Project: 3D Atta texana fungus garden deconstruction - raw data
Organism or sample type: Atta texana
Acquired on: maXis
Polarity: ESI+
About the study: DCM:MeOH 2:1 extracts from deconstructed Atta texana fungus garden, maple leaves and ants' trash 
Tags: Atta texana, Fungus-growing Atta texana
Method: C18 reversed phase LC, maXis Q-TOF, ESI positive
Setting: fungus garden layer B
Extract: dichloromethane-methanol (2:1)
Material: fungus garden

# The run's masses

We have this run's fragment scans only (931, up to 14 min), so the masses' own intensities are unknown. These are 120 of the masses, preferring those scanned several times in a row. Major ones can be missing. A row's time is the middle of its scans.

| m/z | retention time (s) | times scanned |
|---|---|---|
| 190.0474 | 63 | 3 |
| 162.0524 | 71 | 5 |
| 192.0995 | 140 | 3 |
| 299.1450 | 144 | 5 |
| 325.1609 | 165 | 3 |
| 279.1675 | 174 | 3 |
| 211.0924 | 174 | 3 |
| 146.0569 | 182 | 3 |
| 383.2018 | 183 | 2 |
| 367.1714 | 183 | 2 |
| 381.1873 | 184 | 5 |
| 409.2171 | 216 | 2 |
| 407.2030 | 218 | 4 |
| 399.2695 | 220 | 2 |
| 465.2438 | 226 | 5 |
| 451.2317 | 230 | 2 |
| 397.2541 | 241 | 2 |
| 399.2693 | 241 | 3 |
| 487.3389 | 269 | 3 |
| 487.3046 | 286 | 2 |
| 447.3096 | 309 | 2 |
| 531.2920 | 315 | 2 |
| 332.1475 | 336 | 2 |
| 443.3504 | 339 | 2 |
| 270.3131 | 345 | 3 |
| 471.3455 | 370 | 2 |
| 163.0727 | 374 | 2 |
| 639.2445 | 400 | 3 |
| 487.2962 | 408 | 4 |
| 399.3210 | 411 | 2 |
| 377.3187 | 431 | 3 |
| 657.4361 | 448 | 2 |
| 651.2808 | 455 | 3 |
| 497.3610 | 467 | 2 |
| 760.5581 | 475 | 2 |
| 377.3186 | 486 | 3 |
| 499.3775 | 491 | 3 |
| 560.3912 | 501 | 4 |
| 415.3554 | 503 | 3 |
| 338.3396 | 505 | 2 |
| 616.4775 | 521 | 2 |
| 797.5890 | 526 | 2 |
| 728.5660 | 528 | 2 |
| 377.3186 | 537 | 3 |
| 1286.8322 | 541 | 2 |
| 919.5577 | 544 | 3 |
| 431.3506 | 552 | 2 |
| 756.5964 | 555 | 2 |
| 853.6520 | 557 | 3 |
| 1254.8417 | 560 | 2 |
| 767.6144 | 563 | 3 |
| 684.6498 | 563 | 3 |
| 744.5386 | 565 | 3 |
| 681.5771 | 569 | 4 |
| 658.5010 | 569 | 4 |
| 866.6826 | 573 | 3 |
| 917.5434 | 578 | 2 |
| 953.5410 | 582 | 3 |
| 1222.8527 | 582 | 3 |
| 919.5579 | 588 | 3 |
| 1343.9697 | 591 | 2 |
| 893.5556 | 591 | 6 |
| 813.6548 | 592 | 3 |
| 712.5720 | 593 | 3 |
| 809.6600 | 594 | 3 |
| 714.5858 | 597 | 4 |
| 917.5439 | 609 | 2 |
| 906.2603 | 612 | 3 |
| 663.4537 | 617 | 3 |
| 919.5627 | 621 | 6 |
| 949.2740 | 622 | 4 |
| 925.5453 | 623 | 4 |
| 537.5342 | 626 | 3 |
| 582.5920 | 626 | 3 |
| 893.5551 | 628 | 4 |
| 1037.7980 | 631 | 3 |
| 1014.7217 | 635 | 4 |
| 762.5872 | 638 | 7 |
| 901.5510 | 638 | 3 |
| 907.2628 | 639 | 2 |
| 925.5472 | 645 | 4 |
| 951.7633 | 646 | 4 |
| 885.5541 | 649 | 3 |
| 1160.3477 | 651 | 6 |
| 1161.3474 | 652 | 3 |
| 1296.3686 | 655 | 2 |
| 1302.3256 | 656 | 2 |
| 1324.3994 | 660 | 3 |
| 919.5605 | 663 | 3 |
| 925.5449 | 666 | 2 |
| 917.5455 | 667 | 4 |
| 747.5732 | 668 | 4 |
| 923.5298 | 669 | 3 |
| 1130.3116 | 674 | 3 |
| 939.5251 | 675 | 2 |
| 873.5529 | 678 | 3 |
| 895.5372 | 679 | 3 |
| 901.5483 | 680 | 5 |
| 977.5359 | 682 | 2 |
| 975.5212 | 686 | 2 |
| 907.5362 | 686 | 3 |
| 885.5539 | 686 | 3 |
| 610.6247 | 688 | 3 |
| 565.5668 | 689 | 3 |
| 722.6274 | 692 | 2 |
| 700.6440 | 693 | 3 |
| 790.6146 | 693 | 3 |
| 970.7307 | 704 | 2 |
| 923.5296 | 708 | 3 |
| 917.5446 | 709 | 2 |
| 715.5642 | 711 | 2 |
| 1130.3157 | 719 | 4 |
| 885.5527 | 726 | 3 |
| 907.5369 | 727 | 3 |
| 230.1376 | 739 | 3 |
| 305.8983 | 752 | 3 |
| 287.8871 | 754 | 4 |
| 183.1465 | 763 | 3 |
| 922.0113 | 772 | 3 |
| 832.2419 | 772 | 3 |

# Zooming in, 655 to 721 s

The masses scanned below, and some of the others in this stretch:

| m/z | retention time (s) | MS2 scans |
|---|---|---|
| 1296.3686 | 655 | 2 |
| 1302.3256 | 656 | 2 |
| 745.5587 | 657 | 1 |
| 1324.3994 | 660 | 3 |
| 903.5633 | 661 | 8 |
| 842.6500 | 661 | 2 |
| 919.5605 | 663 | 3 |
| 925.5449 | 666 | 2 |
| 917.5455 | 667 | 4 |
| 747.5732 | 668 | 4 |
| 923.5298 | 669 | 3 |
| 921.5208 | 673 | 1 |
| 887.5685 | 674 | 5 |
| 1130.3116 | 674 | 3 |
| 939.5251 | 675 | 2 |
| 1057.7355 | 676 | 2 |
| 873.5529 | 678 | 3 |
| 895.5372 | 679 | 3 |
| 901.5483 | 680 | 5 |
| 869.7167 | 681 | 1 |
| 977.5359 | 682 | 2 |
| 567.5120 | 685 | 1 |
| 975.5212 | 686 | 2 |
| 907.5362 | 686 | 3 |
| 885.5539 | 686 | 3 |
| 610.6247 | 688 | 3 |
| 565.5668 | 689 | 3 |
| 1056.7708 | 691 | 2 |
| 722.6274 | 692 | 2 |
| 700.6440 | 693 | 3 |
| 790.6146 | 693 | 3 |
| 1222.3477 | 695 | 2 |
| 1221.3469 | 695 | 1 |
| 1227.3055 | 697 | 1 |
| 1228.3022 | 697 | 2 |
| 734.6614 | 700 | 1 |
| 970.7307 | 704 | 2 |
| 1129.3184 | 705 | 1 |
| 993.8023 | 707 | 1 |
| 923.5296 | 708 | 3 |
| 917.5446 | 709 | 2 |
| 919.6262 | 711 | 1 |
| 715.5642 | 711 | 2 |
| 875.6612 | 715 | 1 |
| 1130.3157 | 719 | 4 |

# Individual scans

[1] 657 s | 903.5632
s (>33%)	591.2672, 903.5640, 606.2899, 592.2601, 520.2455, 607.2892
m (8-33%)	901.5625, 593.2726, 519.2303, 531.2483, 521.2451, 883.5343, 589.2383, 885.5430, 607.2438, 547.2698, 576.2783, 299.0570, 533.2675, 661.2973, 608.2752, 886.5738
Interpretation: Ion formula probably C55H75N4O7+. A better scan would help confirm this.

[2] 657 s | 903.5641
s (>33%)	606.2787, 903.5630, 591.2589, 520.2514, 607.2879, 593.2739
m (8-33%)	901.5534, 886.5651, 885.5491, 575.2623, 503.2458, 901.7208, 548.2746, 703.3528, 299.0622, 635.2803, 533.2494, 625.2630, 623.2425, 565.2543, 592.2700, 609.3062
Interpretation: Ion C55H75N4O7+, likely [M+H]+ of C55H74N4O7; structure open. A better scan would help confirm this.
Assigned peaks: 299.0622 C10H11N4O7+; 533.2494 C30H35N3O6+•; 548.2746 C31H38N3O6+; 565.2543 C34H35N3O5+•; 591.2589 C35H35N4O5+; 592.2700 C37H38NO6+; 593.2739 C35H37N4O5+; 607.2879 C36H39N4O5+; 609.3062 C36H41N4O5+; 625.2630 C35H37N4O7+; 703.3528 C44H49NO7+•; 885.5491 C55H73N4O6+ loss of H2O; 903.5630 C55H75N4O7+ precursor

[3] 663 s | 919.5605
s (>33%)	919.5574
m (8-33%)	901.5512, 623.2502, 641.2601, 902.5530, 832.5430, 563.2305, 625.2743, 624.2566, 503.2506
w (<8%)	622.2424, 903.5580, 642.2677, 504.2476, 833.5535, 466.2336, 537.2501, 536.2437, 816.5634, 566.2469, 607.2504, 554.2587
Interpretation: Neutral losses: H2O to 901.5512. No formula scored well. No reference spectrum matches.

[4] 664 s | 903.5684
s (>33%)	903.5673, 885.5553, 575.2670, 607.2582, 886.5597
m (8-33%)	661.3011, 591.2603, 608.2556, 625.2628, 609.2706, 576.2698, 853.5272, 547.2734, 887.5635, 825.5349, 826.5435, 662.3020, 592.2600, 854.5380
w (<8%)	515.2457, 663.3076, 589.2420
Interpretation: Ion C55H75N4O7+, likely [M+H]+ of C55H74N4O7; structure open. Class: Tetrapyrroles and derivatives.
Chance of each structure for C55H74N4O7 [M+H]+: 0.18 C=Cc1c(C)c2cc3nc(c4c5nc(cc6[nH]c(cc1[nH]2)c(C)c6CC)C(C)=C5C(=O)OC4(O)C(=O)OC)C(CCC(=O)OCC=C(C)CCCC(C)CCCC(C)CCCC(C)C)C3C; 0.03 C=Cc1c(C)c2cc3nc(c4c5[nH]c(cc6nc(cc1[nH]2)C(CO)=C6CC)c(C)c5C(=O)C4(O)C(=O)OC)C(CCC(=O)OCC=C(C)CCCC(C)CCCC(C)CCCC(C)C)C3C (in silico); 0.79 something else
Assigned peaks: 515.2457 C33H31N4O2+; 547.2734 C36H37NO4+•; 575.2670 C35H35N4O4+; 589.2420 C35H33N4O5+; 591.2603 C35H35N4O5+; 607.2582 C37H37NO7+•; 609.2706 C35H37N4O6+; 625.2628 C35H37N4O7+; 661.3011 C39H41N4O6+; 825.5349 C53H69N4O4+ loss of C2H6O3; 853.5272 C54H69N4O5+; 885.5553 C55H73N4O6+ loss of H2O; 886.5597 C55H74N4O6+•; 903.5673 C55H75N4O7+ precursor

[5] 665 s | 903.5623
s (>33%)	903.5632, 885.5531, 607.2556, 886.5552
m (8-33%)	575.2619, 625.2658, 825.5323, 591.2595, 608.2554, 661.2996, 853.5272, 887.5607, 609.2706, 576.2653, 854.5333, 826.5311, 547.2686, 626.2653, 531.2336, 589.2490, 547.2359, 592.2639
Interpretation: Ion C55H75N4O7+, likely [M+H]+ of C55H74N4O7; structure open.
Chance of each structure for C55H74N4O7 [M+H]+: 0.18 C=Cc1c(C)c2cc3nc(c4c5nc(cc6[nH]c(cc1[nH]2)c(C)c6CC)C(C)=C5C(=O)OC4(O)C(=O)OC)C(CCC(=O)OCC=C(C)CCCC(C)CCCC(C)CCCC(C)C)C3C; 0.03 C=Cc1c(C)c2cc3nc(c4c5[nH]c(cc6nc(cc1[nH]2)C(CO)=C6CC)c(C)c5C(=O)C4(O)C(=O)OC)C(CCC(=O)OCC=C(C)CCCC(C)CCCC(C)CCCC(C)C)C3C (in silico); 0.79 something else
Assigned peaks: 531.2336 C30H33N3O6+•; 547.2359 C33H31N4O4+; 591.2595 C35H35N4O5+; 607.2556 C35H35N4O6+; 609.2706 C35H37N4O6+; 625.2658 C35H37N4O7+; 661.2996 C39H41N4O6+; 825.5323 C53H69N4O4+ loss of C2H6O3; 826.5311 C54H70N2O5+•; 853.5272 C54H69N4O5+; 854.5333 C54H70N4O5+•; 885.5531 C55H73N4O6+ loss of H2O; 886.5552 C55H74N4O6+•; 903.5632 C55H75N4O7+ precursor

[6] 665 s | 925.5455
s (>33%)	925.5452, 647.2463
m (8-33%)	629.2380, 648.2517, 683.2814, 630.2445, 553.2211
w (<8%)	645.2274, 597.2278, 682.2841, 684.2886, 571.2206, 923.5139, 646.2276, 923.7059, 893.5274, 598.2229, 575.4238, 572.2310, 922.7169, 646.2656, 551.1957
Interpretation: Ion C55H74N4NaO7+, likely [M+Na]+ of C55H74N4O7; structure open. Class: Tetrapyrroles and derivatives. Another ion of the same compound would help confirm this.
Assigned peaks: 551.1957 C34H28N2NaO4+; 629.2380 C35H34N4NaO6+; 630.2445 C37H37NNaO7+; 683.2814 C39H40N4NaO6+; 684.2886 C39H41N4NaO6+•; 925.5452 C55H74N4NaO7+ precursor

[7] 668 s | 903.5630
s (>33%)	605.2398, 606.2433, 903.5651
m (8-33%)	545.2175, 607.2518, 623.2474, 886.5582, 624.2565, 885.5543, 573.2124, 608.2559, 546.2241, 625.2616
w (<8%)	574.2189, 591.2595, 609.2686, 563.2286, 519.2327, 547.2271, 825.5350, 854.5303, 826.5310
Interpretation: Ion formula probably C55H75N4O7+.
Chance of each structure for C55H74N4O7 [M+H]+: 0.10 C=Cc1c(C)c2cc3nc(c4c5[nH]c(cc6nc(cc1[nH]2)C(C=O)=C6CC)c(C)c5C(=O)C4(O)C(=O)OC)C(CCC(=O)OCCC(C)CCCC(C)CCCC(C)CCCC(C)C)C3C (in silico); 0.90 something else
Assigned peaks: 545.2175 C33H29N4O4+; 546.2241 C30H32N3O7+; 563.2286 C33H31N4O5+; 573.2124 C36H31NO6+•; 574.2189 C36H32NO6+; 591.2595 C35H35N4O5+; 605.2398 C35H33N4O6+; 607.2518 C35H35N4O6+; 609.2686 C35H37N4O6+; 623.2474 C35H35N4O7+; 624.2565 C35H36N4O7+•; 885.5543 C55H73N4O6+ loss of H2O; 886.5582 C55H74N4O6+•; 903.5651 C55H75N4O7+ precursor

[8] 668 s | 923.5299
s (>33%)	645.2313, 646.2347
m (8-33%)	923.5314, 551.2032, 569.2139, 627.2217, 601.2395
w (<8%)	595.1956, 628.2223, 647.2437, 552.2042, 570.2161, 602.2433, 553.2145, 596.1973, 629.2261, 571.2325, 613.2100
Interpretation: Ion formula probably C55H72N4NaO7+. A better scan would help confirm this.
Assigned peaks: 569.2139 C33H30N4NaO4+; 595.1956 C34H28N4NaO5+; 601.2395 C34H34N4NaO5+; 627.2217 C35H32N4NaO6+; 647.2437 C35H36N4NaO7+; 923.5314 C55H72N4NaO7+ precursor

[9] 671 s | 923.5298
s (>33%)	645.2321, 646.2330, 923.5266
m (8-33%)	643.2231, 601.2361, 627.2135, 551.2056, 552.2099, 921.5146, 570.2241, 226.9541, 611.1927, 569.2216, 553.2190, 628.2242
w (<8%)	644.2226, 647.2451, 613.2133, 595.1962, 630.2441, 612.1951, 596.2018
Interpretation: Ion formula probably C55H72N4NaO7+. Class: Tetrapyrroles and derivatives.
Assigned peaks: 595.1962 C34H28N4NaO5+; 596.2018 C36H31NNaO6+; 611.1927 C34H28N4NaO6+; 630.2441 C37H37NNaO7+; 647.2451 C35H36N4NaO7+; 923.5266 C55H72N4NaO7+ precursor

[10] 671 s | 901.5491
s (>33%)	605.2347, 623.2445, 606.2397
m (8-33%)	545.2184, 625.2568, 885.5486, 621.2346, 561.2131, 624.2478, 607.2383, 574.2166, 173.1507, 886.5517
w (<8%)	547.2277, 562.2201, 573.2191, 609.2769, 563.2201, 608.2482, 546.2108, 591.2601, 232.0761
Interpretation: Ion formula probably C55H73N4O7+. A better scan would help confirm this.

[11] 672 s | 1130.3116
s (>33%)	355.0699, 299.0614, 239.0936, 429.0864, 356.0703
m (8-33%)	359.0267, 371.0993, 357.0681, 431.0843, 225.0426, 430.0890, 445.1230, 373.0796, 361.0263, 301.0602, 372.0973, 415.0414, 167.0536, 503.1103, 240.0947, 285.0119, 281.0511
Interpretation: Reads as siloxane background ion.

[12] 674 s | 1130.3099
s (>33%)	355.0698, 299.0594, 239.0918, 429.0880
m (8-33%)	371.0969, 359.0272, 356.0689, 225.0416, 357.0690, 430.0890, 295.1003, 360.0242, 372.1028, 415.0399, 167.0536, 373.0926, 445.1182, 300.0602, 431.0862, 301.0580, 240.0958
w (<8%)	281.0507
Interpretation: Reads as siloxane background ion.

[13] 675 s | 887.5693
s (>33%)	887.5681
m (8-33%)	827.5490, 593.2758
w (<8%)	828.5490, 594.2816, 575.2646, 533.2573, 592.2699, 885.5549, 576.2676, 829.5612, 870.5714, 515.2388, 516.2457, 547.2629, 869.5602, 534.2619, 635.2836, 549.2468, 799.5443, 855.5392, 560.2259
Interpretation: Ion formula probably C55H75N4O6+. Class: Tetrapyrroles and derivatives. A better scan would help confirm this.
Chance of each structure for C55H74N4O6 [M+H]+: 0.12 Bacteriochlorophyll B, CC=C1c2cc3[nH]c4c(c3C)C(=O)C(C(=O)OC)c4c3nc(cc4[nH]c(cc(n2)C1C)c(C(C)=O)c4C)C(C)C3CCC(=O)OCC=C(C)CCCC(C)CCCC(C)CCCC(C)C; 0.04 C=Cc1c(C)c2cc3nc(c4c5[nH]c(cc6nc(cc1[nH]2)C(=O)C6(C)CC)c(C)c5C(=O)C4C(=O)OC)C(CCC(=O)OCC=C(C)CCCC(C)CCCC(C)CCCC(C)C)C3C; 0.84 something else
Assigned peaks: 515.2388 C30H33N3O5+•; 533.2573 C35H35NO4+•; 549.2468 C33H33N4O4+; 575.2646 C35H35N4O4+; 592.2699 C37H38NO6+; 593.2758 C35H37N4O5+; 635.2836 C37H39N4O6+; 799.5443 C53H71N2O4+ loss of C2H4N2O2; 827.5490 C53H71N4O4+ loss of C2H4O2; 829.5612 C53H73N4O4+ loss of C2H2O2; 855.5392 C54H71N4O5+ loss of CH4O; 869.5602 C55H73N4O5+ loss of H2O; 887.5681 C55H75N4O6+ precursor

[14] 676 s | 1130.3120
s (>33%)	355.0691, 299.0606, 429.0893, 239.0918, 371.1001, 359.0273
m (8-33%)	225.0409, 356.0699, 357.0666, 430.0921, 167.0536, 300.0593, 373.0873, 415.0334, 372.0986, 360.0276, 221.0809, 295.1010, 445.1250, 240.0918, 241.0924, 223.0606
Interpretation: Reads as siloxane background ion.

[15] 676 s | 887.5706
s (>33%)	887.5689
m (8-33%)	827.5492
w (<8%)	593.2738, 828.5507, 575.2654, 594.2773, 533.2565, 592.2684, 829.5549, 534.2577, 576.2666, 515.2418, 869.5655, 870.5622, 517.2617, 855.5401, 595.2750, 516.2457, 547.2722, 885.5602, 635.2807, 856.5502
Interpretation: Ion formula probably C55H75N4O6+. Class: Tetrapyrroles and derivatives. A better scan would help confirm this.
Chance of each structure for C55H74N4O6 [M+H]+: 0.11 Bacteriochlorophyll B, CC=C1c2cc3[nH]c4c(c3C)C(=O)C(C(=O)OC)c4c3nc(cc4[nH]c(cc(n2)C1C)c(C(C)=O)c4C)C(C)C3CCC(=O)OCC=C(C)CCCC(C)CCCC(C)CCCC(C)C; 0.03 C=Cc1c(C)c2cc3nc(c4c5[nH]c(cc6nc(cc1[nH]2)C(=O)C6(C)CC)c(C)c5C(=O)C4C(=O)OC)C(CCC(=O)OCC=C(C)CCCC(C)CCCC(C)CCCC(C)C)C3C; 0.86 something else
Assigned peaks: 517.2617 C33H33N4O2+; 533.2565 C33H33N4O3+; 534.2577 C30H36N3O6+; 547.2722 C34H35N4O3+; 575.2654 C35H35N4O4+; 592.2684 C37H38NO6+; 593.2738 C35H37N4O5+; 827.5492 C53H71N4O4+ loss of C2H4O2; 828.5507 C53H72N4O4+•; 855.5401 C54H71N4O5+ loss of CH4O; 887.5689 C55H75N4O6+ precursor

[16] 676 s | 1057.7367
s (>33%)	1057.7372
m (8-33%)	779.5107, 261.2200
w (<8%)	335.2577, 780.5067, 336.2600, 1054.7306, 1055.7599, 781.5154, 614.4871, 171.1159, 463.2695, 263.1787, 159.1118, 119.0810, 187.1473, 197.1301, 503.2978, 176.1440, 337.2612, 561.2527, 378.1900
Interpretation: Fragments with one fitting formula: 171.1159 C13H15+, 119.0810 C4H11N2O2+. No formula scored well. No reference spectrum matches.

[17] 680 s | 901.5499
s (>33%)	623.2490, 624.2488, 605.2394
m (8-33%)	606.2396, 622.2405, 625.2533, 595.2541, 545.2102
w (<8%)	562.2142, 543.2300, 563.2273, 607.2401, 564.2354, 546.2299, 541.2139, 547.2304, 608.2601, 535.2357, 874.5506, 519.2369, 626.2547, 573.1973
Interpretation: [M+H]+ of C55H72N4O7; a weak lead is C=CC1=C(C)C2=NC1=CC1=NC(=C(CC)C1=CO)C=c1[nH]c3c(c1C)C(=O)C(O)(C(=O)OC)C=3C1=NC(=C2)C(C)C1CCC(=O)OCC=C(C)CCCC(C)CCCC(C)CCCC(C)C or something close to it.
Assigned peaks: 543.2300 C35H31N2O4+; 563.2273 C33H31N4O5+; 564.2354 C35H34NO6+; 595.2541 C34H35N4O6+; 605.2394 C35H33N4O6+; 622.2405 C35H34N4O7+•; 623.2490 C35H35N4O7+

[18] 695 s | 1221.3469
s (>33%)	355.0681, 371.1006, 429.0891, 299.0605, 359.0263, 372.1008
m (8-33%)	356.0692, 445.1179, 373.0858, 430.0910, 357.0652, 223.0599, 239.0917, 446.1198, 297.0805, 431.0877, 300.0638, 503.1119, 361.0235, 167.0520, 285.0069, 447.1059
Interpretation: Reads as siloxane background ion.

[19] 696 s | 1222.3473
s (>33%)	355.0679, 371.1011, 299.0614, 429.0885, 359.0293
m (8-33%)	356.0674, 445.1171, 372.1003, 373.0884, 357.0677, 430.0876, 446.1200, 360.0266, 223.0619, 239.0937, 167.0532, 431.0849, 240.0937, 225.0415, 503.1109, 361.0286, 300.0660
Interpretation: Reads as siloxane background ion.

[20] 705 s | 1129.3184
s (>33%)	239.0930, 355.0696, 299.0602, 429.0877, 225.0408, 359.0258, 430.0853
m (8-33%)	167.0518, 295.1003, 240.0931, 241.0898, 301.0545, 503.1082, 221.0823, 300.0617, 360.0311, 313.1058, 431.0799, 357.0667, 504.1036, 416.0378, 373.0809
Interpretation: Reads as siloxane background ion.

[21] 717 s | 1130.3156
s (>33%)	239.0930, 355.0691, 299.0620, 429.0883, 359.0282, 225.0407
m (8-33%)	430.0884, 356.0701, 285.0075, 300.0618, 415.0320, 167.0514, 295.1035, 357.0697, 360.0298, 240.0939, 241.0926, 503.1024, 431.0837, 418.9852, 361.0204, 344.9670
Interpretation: Reads as siloxane background ion.

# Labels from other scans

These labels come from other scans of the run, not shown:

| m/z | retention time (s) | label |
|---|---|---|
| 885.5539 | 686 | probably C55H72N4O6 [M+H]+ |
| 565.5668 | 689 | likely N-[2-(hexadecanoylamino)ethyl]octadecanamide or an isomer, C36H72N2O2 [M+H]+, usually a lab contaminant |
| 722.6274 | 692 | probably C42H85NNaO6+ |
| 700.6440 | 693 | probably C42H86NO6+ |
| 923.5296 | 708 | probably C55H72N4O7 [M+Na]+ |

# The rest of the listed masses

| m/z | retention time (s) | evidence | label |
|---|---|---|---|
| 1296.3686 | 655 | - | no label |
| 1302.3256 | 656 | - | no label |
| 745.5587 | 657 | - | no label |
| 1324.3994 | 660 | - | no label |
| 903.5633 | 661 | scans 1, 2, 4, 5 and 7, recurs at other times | probably C55H74N4O7 [M+H]+ (perhaps background, or a peak's tail) |
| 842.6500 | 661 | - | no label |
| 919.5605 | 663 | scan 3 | no label |
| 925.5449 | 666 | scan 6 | probably C55H74N4O7 [M+Na]+ |
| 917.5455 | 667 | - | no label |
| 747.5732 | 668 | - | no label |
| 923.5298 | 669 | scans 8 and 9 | tentatively C55H72N4NaO7+ |
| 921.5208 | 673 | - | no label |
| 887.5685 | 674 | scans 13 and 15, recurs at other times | tentatively C55H75N4O6+ (perhaps background, or a peak's tail) |
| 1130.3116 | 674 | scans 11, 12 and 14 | probably a siloxane background ion |
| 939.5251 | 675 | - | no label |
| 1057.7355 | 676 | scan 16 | no label |
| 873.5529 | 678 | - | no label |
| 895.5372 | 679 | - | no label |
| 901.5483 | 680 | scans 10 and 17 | tentatively C=CC1=C(C)C2=NC1=CC1=NC(=C(CC)C1=CO)C=c1[nH]c3c(c1C)C(=O)C(O)(C(=O)OC)C=3C1=NC(=C2)C(C)C1CCC(=O)OCC=C(C)CCCC(C)CCCC(C)CCCC(C)C or an isomer, C55H72N4O7 [M+H]+ |
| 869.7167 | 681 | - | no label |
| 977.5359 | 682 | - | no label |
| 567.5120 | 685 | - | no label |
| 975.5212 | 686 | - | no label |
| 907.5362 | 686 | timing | probably [M+Na]+ of the molecule that gives 885.5539 (C55H72N4O6) |
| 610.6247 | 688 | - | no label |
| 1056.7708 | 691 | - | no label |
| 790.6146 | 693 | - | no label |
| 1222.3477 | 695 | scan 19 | probably a siloxane background ion |
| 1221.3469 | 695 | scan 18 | probably a siloxane background ion |
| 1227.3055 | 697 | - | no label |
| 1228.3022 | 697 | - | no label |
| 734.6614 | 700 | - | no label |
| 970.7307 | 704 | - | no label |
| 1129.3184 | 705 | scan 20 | probably a siloxane background ion |
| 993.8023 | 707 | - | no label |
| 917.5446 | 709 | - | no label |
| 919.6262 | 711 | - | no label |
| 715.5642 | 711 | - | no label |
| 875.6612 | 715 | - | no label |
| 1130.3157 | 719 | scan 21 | probably a siloxane background ion |

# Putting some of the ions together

- At 686 s, 2 masses probably come from one molecule, C55H72N4O6: 885.5539 [M+H]+ and 907.5362 [M+Na]+.